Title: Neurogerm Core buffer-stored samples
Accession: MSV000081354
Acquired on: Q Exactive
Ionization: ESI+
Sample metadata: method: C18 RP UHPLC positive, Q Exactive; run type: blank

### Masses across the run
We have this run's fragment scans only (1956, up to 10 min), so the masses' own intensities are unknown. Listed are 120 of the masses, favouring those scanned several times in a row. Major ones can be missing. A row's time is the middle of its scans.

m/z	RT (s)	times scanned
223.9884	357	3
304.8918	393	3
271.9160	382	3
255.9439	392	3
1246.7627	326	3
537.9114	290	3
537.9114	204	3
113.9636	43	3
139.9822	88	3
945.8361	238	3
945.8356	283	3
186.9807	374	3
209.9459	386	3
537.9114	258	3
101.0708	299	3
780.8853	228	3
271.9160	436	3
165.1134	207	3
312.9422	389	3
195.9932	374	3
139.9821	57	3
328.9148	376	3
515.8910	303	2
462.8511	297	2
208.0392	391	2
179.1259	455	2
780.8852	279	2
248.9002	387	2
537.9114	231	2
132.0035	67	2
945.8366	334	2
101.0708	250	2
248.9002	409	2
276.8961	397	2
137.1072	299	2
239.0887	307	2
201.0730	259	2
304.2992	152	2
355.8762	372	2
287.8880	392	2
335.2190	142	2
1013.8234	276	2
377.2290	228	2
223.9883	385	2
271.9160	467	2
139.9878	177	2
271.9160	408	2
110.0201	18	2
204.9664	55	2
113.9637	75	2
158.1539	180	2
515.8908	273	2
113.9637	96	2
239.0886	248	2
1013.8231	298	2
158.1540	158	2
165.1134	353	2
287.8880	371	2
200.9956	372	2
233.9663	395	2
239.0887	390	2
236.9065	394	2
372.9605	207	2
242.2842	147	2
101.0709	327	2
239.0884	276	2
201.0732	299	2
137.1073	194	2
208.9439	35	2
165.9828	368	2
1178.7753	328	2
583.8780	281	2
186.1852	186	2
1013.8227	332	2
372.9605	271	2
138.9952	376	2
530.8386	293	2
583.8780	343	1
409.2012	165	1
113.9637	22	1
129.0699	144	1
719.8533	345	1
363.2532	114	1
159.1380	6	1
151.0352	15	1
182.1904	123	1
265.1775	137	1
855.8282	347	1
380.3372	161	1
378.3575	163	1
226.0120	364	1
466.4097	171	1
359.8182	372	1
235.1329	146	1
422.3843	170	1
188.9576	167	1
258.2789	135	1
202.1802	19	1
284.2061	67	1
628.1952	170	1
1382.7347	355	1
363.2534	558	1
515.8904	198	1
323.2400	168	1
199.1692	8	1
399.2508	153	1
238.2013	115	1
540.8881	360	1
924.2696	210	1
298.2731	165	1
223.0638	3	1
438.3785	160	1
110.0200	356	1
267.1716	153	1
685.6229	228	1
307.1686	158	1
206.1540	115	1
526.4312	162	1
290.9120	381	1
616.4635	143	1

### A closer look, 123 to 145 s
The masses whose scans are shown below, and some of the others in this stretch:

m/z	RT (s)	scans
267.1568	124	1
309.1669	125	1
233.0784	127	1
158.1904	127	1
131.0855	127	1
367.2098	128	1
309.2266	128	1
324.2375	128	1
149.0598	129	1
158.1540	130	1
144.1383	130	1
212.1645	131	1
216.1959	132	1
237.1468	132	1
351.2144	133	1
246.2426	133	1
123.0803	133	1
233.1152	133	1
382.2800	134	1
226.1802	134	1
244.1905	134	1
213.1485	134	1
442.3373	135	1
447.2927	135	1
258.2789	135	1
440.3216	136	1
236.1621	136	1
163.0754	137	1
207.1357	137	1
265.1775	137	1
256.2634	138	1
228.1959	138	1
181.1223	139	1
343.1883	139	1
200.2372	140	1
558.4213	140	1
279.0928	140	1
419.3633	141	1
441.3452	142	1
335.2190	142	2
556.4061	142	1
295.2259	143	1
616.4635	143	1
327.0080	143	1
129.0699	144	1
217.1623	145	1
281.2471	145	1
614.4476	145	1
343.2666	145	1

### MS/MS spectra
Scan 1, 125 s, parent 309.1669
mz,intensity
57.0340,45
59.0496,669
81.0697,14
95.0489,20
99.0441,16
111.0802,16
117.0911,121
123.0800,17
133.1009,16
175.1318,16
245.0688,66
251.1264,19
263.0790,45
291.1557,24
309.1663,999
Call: Tentative composition C15H26NaO5+. The call may need more than this one scan.
Peak assignments:
309.1663 = precursor
117.0911 = C6H13O2+
59.0496 = C3H7O+
57.0340 = C3H5O+

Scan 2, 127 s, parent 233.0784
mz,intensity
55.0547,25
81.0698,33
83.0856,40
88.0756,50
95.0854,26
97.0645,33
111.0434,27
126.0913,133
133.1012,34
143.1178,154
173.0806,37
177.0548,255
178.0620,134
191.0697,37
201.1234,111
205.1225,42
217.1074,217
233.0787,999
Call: Tentative composition C11H14NaO4+.

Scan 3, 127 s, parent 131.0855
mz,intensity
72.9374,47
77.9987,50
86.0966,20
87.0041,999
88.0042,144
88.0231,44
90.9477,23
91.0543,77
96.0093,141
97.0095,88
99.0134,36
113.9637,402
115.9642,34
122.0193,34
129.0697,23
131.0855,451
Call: Tentative composition C10H11+. May be an in-source fragment. Some main peaks are unassigned, so the spectrum may be mixed.

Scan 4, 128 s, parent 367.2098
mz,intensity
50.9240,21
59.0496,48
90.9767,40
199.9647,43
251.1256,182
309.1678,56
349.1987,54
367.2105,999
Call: Tentative composition C18H32NaO6+.
Candidates for C18H32O6 [M+Na]+, with the chance of each:
bis(1-hydroxypropyl) 2-[(E)-oct-1-enyl]butanedioate, CCCCCCC=CC(CC(=O)OC(O)CC)C(=O)OC(O)CC (0.12)
bis(3-hydroxypropyl) 2-oct-1-enylbutanedioate, CCCCCCC=CC(CC(=O)OCCCO)C(=O)OCCCO (0.03)
other (0.85)
Peak assignments:
367.2105 = precursor
349.1987 = C18H30NaO5+ (H2O lost)
309.1678 = C15H26NaO5+ (C3H6O lost)
251.1256 = C12H20NaO4+
59.0496 = C3H7O+

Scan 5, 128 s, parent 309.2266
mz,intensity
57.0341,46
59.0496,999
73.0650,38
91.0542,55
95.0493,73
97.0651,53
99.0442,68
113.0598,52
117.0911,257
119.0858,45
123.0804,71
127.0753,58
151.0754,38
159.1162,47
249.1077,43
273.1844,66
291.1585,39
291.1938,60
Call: Likely formula C15H32O6 ([M+H]+, ion C15H33O6+). Likely class: Organooxygen compounds.
Peak assignments:
159.1162 = C12H15+
127.0753 = C7H11O2+
123.0804 = C8H11O+
119.0858 = C9H11+
117.0911 = C6H13O2+
113.0598 = C6H9O2+
99.0442 = C5H7O2+
97.0651 = C6H9O+
95.0493 = C6H7O+
91.0542 = C7H7+
59.0496 = C3H7O+
57.0341 = C3H5O+

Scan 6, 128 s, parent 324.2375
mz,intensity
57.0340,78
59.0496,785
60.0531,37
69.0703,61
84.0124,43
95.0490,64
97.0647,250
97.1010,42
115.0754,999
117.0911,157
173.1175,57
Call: Likely formula C15H30O6 ([M+NH4]+, ion C15H34NO6+).
Peak assignments:
173.1175 = C9H17O3+
117.0911 = C6H13O2+
115.0754 = C6H11O2+
97.1010 = C7H13+
97.0647 = C6H9O+
95.0490 = C6H7O+
69.0703 = C5H9+
59.0496 = C3H7O+
57.0340 = C3H5O+

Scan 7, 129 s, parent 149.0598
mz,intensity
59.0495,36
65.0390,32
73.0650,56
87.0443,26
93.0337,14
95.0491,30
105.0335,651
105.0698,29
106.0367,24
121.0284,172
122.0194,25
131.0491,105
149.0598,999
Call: The ion is C9H9O2+.
Candidates, with the chance of each:
2-Hydroxyethyl benzoate, O=C(OCCO)c1ccccc1 as [M+H-H2O]+ (0.11)
Vinyl benzoate, C=COC(=O)c1ccccc1 as [M+H]+ (0.05)
Cinnamic acid, O=C(O)C=Cc1ccccc1 as [M+H]+ (0.04)
other (0.80)
Peak assignments:
149.0598 = precursor
131.0491 = C9H7O+ (H2O lost)
121.0284 = C7H5O2+ (C2H4 lost)
105.0698 = C8H9+ (CO2 lost)
105.0335 = C7H5O+ (C2H4O lost)
95.0491 = C6H7O+ (C3H2O lost)
65.0390 = C5H5+ (C4H4O2 lost)

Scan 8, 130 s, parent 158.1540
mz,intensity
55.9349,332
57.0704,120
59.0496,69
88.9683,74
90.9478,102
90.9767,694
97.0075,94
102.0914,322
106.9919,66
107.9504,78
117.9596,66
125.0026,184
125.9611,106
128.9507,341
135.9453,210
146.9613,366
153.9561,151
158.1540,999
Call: Likely formula C9H19NO ([M+H]+, ion C9H20NO+). Some main peaks are unassigned, so the spectrum may be mixed.

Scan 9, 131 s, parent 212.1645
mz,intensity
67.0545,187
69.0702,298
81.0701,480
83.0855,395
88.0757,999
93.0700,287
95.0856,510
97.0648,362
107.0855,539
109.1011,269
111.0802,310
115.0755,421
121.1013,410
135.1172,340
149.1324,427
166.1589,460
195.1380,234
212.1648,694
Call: The ion is C12H22NO2+.
Peak assignments:
212.1648 = precursor
195.1380 = C12H19O2+ (NH3 lost)
166.1589 = C11H20N+ (CH2O2 lost)
149.1324 = C11H17+ (CH5NO2 lost)
135.1172 = C10H15+ (C2H7NO2 lost)
121.1013 = C9H13+ (C3H9NO2 lost)
115.0755 = C6H11O2+ (C6H11N lost)
111.0802 = C7H11O+
109.1011 = C8H13+
107.0855 = C8H11+
97.0648 = C6H9O+
95.0856 = C7H11+
93.0700 = C7H9+
88.0757 = C4H10NO+
83.0855 = C6H11+
81.0701 = C6H9+
69.0702 = C5H9+
67.0545 = C5H7+

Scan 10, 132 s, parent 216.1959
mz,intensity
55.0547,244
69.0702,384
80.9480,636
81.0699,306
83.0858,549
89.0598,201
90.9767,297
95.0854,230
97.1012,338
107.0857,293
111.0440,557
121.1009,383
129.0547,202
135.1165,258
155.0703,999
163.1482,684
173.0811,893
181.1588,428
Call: Likely formula C12H22O2 ([M+NH4]+, ion C12H26NO2+).
Candidates for C12H22O2 [M+NH4]+, with the chance of each:
gamma-Dodecalactone, CCCCCCCCC1CCC(=O)O1 (0.06)
5-heptyl-3-methyloxolan-2-one, CCCCCCCC1CC(C)C(=O)O1 (0.05)
10-Methylundecan-4-olide, CC(C)CCCCCC1CCC(=O)O1 (0.03)
other (0.86)
Peak assignments:
181.1588 = C12H21O+ (H2O + NH3 lost)
163.1482 = C12H19+ (2 H2O + NH3 lost)
135.1165 = C10H15+
121.1009 = C9H13+
107.0857 = C8H11+
97.1012 = C7H13+
95.0854 = C7H11+
83.0858 = C6H11+
81.0699 = C6H9+
69.0702 = C5H9+
55.0547 = C4H7+

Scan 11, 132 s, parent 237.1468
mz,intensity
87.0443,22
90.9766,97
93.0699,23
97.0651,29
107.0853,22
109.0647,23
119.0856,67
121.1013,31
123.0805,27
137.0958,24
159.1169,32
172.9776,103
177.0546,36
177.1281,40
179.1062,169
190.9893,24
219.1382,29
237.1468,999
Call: No confident formula. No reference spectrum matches.

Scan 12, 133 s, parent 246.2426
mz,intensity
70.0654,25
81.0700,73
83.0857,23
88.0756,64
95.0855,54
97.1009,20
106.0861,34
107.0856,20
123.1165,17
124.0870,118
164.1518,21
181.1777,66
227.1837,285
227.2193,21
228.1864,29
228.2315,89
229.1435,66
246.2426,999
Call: The ion is C14H32NO2+.

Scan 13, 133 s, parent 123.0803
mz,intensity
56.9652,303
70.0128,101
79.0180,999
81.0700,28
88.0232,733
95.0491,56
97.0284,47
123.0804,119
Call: Likely formula C8H10O ([M+H]+, ion C8H11O+). Some main peaks are unassigned, so the spectrum may be mixed.

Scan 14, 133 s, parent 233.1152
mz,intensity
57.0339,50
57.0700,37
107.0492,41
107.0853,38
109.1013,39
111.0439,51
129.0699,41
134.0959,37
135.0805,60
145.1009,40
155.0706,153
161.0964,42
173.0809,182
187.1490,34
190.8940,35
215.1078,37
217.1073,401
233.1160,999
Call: The ion is C12H18NaO3+. Another ion of the same compound would help confirm this.

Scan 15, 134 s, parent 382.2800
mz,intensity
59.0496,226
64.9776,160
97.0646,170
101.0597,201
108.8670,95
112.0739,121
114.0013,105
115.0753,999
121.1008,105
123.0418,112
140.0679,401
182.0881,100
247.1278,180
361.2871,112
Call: No confident formula. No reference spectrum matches.

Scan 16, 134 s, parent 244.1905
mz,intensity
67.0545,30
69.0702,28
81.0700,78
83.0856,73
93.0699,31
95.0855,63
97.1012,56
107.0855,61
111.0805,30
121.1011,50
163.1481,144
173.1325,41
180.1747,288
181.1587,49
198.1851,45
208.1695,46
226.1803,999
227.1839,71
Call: Likely formula C13H25NO3 ([M+H]+, ion C13H26NO3+). Likely class: Fatty Acyls.
Candidates for C13H25NO3 [M+H]+, with the chance of each:
13-amino-13-oxotridecanoic acid, NC(=O)CCCCCCCCCCCC(=O)O (in silico) (0.21)
other (0.79)
Peak assignments:
226.1803 = C13H24NO2+ (H2O lost)
208.1695 = C13H22NO+ (2 H2O lost)
198.1851 = C12H24NO+ (CH2O2 lost)
181.1587 = C12H21O+ (CH5NO2 lost)
180.1747 = C12H22N+ (CH2O2 + H2O lost)
173.1325 = C13H17+
163.1481 = C12H19+
121.1011 = C9H13+
107.0855 = C8H11+
97.1012 = C7H13+
95.0855 = C7H11+
83.0856 = C6H11+
81.0700 = C6H9+

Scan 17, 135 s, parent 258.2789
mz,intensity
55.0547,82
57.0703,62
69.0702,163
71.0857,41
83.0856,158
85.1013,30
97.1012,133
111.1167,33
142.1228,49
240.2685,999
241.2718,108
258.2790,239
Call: Likely formula C16H35NO ([M+H]+, ion C16H36NO+).
Candidates for C16H35NO [M+H]+, with the chance of each:
1-aminohexadecan-2-ol, CCCCCCCCCCCCCCC(O)CN (0.22)
CCCCCCCCCCCCC(O)CCCN (in silico) (0.03)
other (0.75)
Peak assignments:
258.2790 = precursor
240.2685 = C16H34N+ (H2O lost)
97.1012 = C7H13+
83.0856 = C6H11+
71.0857 = C5H11+
69.0702 = C5H9+
57.0703 = C4H9+
55.0547 = C4H7+

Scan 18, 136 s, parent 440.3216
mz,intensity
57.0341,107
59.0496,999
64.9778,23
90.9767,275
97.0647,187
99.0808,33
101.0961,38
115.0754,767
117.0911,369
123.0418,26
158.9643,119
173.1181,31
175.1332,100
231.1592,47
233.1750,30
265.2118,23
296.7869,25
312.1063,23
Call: Likely formula C21H42O8 ([M+NH4]+, ion C21H46NO8+). Likely class: Organooxygen compounds.
Candidates for C21H42O8 [M+NH4]+, with the chance of each:
CC(O)COC(C)COC(C)COC(C)COC(C)COC(C)COCC1CO1 (in silico) (0.10)
CC(=O)COC(C)COC(C)COC(C)COC(C)COC(C)COC(C)CO (in silico) (0.03)
other (0.87)
Peak assignments:
231.1592 = C12H23O4+
175.1332 = C9H19O3+
117.0911 = C6H13O2+
115.0754 = C6H11O2+
97.0647 = C6H9O+
59.0496 = C3H7O+
57.0341 = C3H5O+

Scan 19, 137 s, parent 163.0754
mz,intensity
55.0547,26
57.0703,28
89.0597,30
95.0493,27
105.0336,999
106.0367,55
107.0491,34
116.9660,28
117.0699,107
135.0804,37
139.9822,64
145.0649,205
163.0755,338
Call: The ion is C10H11O2+.
Peak assignments:
163.0755 = precursor
145.0649 = C10H9O+ (H2O lost)
117.0699 = C9H9+ (CH2O2 lost)
105.0336 = C7H5O+ (C3H6O lost)

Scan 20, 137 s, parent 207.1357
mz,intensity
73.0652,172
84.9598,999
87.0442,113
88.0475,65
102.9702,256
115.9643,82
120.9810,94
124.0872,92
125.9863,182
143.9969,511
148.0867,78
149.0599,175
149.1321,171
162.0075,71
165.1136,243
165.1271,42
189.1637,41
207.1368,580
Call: No confident formula. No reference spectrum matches.

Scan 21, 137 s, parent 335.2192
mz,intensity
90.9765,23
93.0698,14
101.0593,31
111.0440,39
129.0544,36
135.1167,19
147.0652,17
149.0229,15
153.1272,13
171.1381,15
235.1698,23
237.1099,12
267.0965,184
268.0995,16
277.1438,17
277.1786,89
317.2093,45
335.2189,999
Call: Tentative composition C18H32NaO4+.
Peak assignments:
335.2189 = precursor
317.2093 = C18H30NaO3+ (H2O lost)
237.1099 = C11H18NaO4+ (C7H14 lost)
235.1698 = C15H23O2+
171.1381 = C10H19O2+
153.1272 = C10H17O+
147.0652 = C6H11O4+
135.1167 = C10H15+
129.0544 = C6H9O3+
111.0440 = C6H7O2+
101.0593 = C5H9O2+
93.0698 = C7H9+

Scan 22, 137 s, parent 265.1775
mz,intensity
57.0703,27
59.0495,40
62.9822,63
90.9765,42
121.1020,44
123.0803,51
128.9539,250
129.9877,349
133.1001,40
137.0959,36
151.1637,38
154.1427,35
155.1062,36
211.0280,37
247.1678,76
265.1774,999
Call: Mass differences fit H2O to 247.1678. No confident formula. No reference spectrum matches.

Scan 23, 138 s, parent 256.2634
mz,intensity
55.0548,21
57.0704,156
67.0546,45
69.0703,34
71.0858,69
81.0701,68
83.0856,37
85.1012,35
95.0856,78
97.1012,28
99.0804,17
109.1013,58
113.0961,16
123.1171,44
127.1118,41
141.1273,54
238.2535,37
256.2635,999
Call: Likely formula C16H33NO ([M+H]+, ion C16H34NO+).
Peak assignments:
256.2635 = precursor
238.2535 = C16H32N+ (H2O lost)
141.1273 = C9H17O+
127.1118 = C8H15O+
123.1171 = C9H15+
113.0961 = C7H13O+
109.1013 = C8H13+
99.0804 = C6H11O+
97.1012 = C7H13+
95.0856 = C7H11+
85.1012 = C6H13+
83.0856 = C6H11+
81.0701 = C6H9+
71.0858 = C5H11+
69.0703 = C5H9+
67.0546 = C5H7+
57.0704 = C4H9+
55.0548 = C4H7+

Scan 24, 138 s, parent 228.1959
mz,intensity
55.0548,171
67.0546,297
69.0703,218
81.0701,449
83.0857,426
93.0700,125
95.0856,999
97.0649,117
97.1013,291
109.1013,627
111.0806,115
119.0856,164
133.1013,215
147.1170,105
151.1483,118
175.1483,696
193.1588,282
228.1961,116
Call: The ion is C13H26NO2+. Likely class: Fatty Acyls.
Peak assignments:
228.1961 = precursor
193.1588 = C13H21O+ (H2O + NH3 lost)
175.1483 = C13H19+ (2 H2O + NH3 lost)
151.1483 = C11H19+ (C2H7NO2 lost)
147.1170 = C11H15+
133.1013 = C10H13+
119.0856 = C9H11+
111.0806 = C7H11O+
109.1013 = C8H13+
97.1013 = C7H13+
97.0649 = C6H9O+
95.0856 = C7H11+
93.0700 = C7H9+
83.0857 = C6H11+
81.0701 = C6H9+
69.0703 = C5H9+
67.0546 = C5H7+
55.0548 = C4H7+

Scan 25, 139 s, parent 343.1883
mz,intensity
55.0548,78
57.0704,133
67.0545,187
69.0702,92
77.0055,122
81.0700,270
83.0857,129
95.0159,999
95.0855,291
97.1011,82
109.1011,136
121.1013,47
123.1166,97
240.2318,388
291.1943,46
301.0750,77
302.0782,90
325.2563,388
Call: No confident formula. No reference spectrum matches.

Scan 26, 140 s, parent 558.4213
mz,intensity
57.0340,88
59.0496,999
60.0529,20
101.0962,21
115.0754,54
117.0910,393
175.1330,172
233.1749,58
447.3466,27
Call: [M+NH4]+ of C27H56O10: PPG (9), CC(O)COC(C)COC(C)COC(C)COC(C)COC(C)COC(C)COC(C)COC(C)CO. Likely class: Organooxygen compounds.
Candidates for C27H56O10 [M+NH4]+, with the chance of each:
PPG (9), CC(O)COC(C)COC(C)COC(C)COC(C)COC(C)COC(C)COC(C)COC(C)CO (0.97)
other (0.03)
Peak assignments:
233.1749 = C12H25O4+
175.1330 = C9H19O3+
117.0910 = C6H13O2+
115.0754 = C6H11O2+
59.0496 = C3H7O+
57.0340 = C3H5O+

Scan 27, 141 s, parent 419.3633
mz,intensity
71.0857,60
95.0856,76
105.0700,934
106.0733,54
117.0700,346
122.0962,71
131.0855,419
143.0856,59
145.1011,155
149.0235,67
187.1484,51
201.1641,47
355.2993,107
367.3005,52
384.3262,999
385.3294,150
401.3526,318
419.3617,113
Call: Likely formula C26H46N2O2 ([M+H]+, ion C26H47N2O2+).
Peak assignments:
419.3617 = precursor
401.3526 = C26H45N2O+ (H2O lost)
384.3262 = C26H42NO+ (H2O + NH3 lost)
355.2993 = C25H39O+
201.1641 = C15H21+
187.1484 = C14H19+
145.1011 = C11H13+
143.0856 = C11H11+
131.0855 = C10H11+
122.0962 = C8H12N+
117.0700 = C9H9+
105.0700 = C8H9+
95.0856 = C7H11+
71.0857 = C5H11+

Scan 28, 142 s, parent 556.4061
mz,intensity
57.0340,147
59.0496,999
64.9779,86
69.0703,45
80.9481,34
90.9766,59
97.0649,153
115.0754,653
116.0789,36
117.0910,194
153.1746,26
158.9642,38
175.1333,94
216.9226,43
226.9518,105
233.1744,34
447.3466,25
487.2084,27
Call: Likely formula C27H54O10 ([M+NH4]+, ion C27H58NO10+). Likely class: Organooxygen compounds.
Candidates for C27H54O10 [M+NH4]+, with the chance of each:
CC(O)COC(C)COC(C)COC(C)COC(C)COC(C)COC(C)COC(C)COCC1CO1 (in silico) (0.11)
CC(CO)OCC(C)OCC(C)OCC(C)OCC(C)OCC(C)OCC(C)OCC(C)OCC1CO1 (in silico) (0.03)
other (0.86)
Peak assignments:
175.1333 = C9H19O3+
117.0910 = C6H13O2+
115.0754 = C6H11O2+
97.0649 = C6H9O+
69.0703 = C5H9+
59.0496 = C3H7O+
57.0340 = C3H5O+

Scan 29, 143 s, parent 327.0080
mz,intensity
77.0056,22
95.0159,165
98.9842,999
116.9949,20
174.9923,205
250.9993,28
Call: The ion is C9H19Cl3O4P+. Likely class: Organic phosphoric acids and derivatives.

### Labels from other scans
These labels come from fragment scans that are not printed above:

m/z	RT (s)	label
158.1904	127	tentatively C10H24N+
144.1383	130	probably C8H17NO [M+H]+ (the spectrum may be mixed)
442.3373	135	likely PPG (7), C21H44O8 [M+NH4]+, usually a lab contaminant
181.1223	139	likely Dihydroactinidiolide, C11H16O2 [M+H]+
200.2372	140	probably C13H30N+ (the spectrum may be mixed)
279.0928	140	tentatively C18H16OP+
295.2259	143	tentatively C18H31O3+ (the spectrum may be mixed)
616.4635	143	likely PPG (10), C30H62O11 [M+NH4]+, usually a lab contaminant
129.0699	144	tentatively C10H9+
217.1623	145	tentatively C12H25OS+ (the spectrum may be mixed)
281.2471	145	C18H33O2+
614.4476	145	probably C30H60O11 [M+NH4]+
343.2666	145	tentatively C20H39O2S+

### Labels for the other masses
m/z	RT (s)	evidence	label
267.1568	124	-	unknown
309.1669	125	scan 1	tentatively C15H26NaO5+
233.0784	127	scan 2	tentatively C11H14NaO4+
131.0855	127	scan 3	tentatively C10H11+ (the spectrum may be mixed)
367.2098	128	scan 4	tentatively C18H32NaO6+
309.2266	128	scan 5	probably C15H32O6 [M+H]+
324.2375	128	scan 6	probably C15H30O6 [M+NH4]+
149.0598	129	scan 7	C9H9O2+
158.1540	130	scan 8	probably C9H19NO [M+H]+ (the spectrum may be mixed)
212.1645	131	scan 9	C12H22NO2+
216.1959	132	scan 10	probably C12H22O2 [M+NH4]+
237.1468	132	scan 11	unknown
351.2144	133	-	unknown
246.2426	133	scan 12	probably C14H32NO2+
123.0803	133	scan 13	probably C8H10O [M+H]+ (the spectrum may be mixed)
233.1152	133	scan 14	probably C12H18NaO3+
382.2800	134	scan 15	unknown
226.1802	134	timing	probably [M+H-H2O]+ of the molecule that gives 244.1905 (C13H25NO3)
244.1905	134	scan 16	probably C13H25NO3 [M+H]+
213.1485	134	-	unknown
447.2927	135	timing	probably [M+Na]+ of the molecule that gives 442.3373 (likely PPG (7)), usually a lab contaminant
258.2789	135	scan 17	probably C16H35NO [M+H]+
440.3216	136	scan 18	probably C21H42O8 [M+NH4]+
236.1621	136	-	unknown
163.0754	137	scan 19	C10H11O2+
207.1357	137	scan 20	unknown
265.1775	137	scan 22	unknown
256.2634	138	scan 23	probably C16H33NO [M+H]+
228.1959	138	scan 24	C13H26NO2+
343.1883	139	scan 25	unknown
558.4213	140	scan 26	PPG (9), C27H56O10 [M+NH4]+, usually a lab contaminant
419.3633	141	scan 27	probably C26H46N2O2 [M+H]+
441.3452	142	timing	probably [M+Na]+ of the molecule that gives 419.3633 (C26H46N2O2)
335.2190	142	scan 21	tentatively C18H32NaO4+
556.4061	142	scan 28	probably C27H54O10 [M+NH4]+
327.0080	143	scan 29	C9H19Cl3O4P+

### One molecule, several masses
- At 134 s, 2 masses probably come from one molecule, C13H25NO3: 244.1905 [M+H]+ and 226.1802 [M+H-H2O]+.
- At 135 s, 2 masses probably come from one molecule, likely PPG (7) (C21H44O8), usually a lab contaminant: 442.3373 [M+NH4]+ and 447.2927 [M+Na]+.
- At 141 s, 2 masses probably come from one molecule, C26H46N2O2: 419.3633 [M+H]+ and 441.3452 [M+Na]+.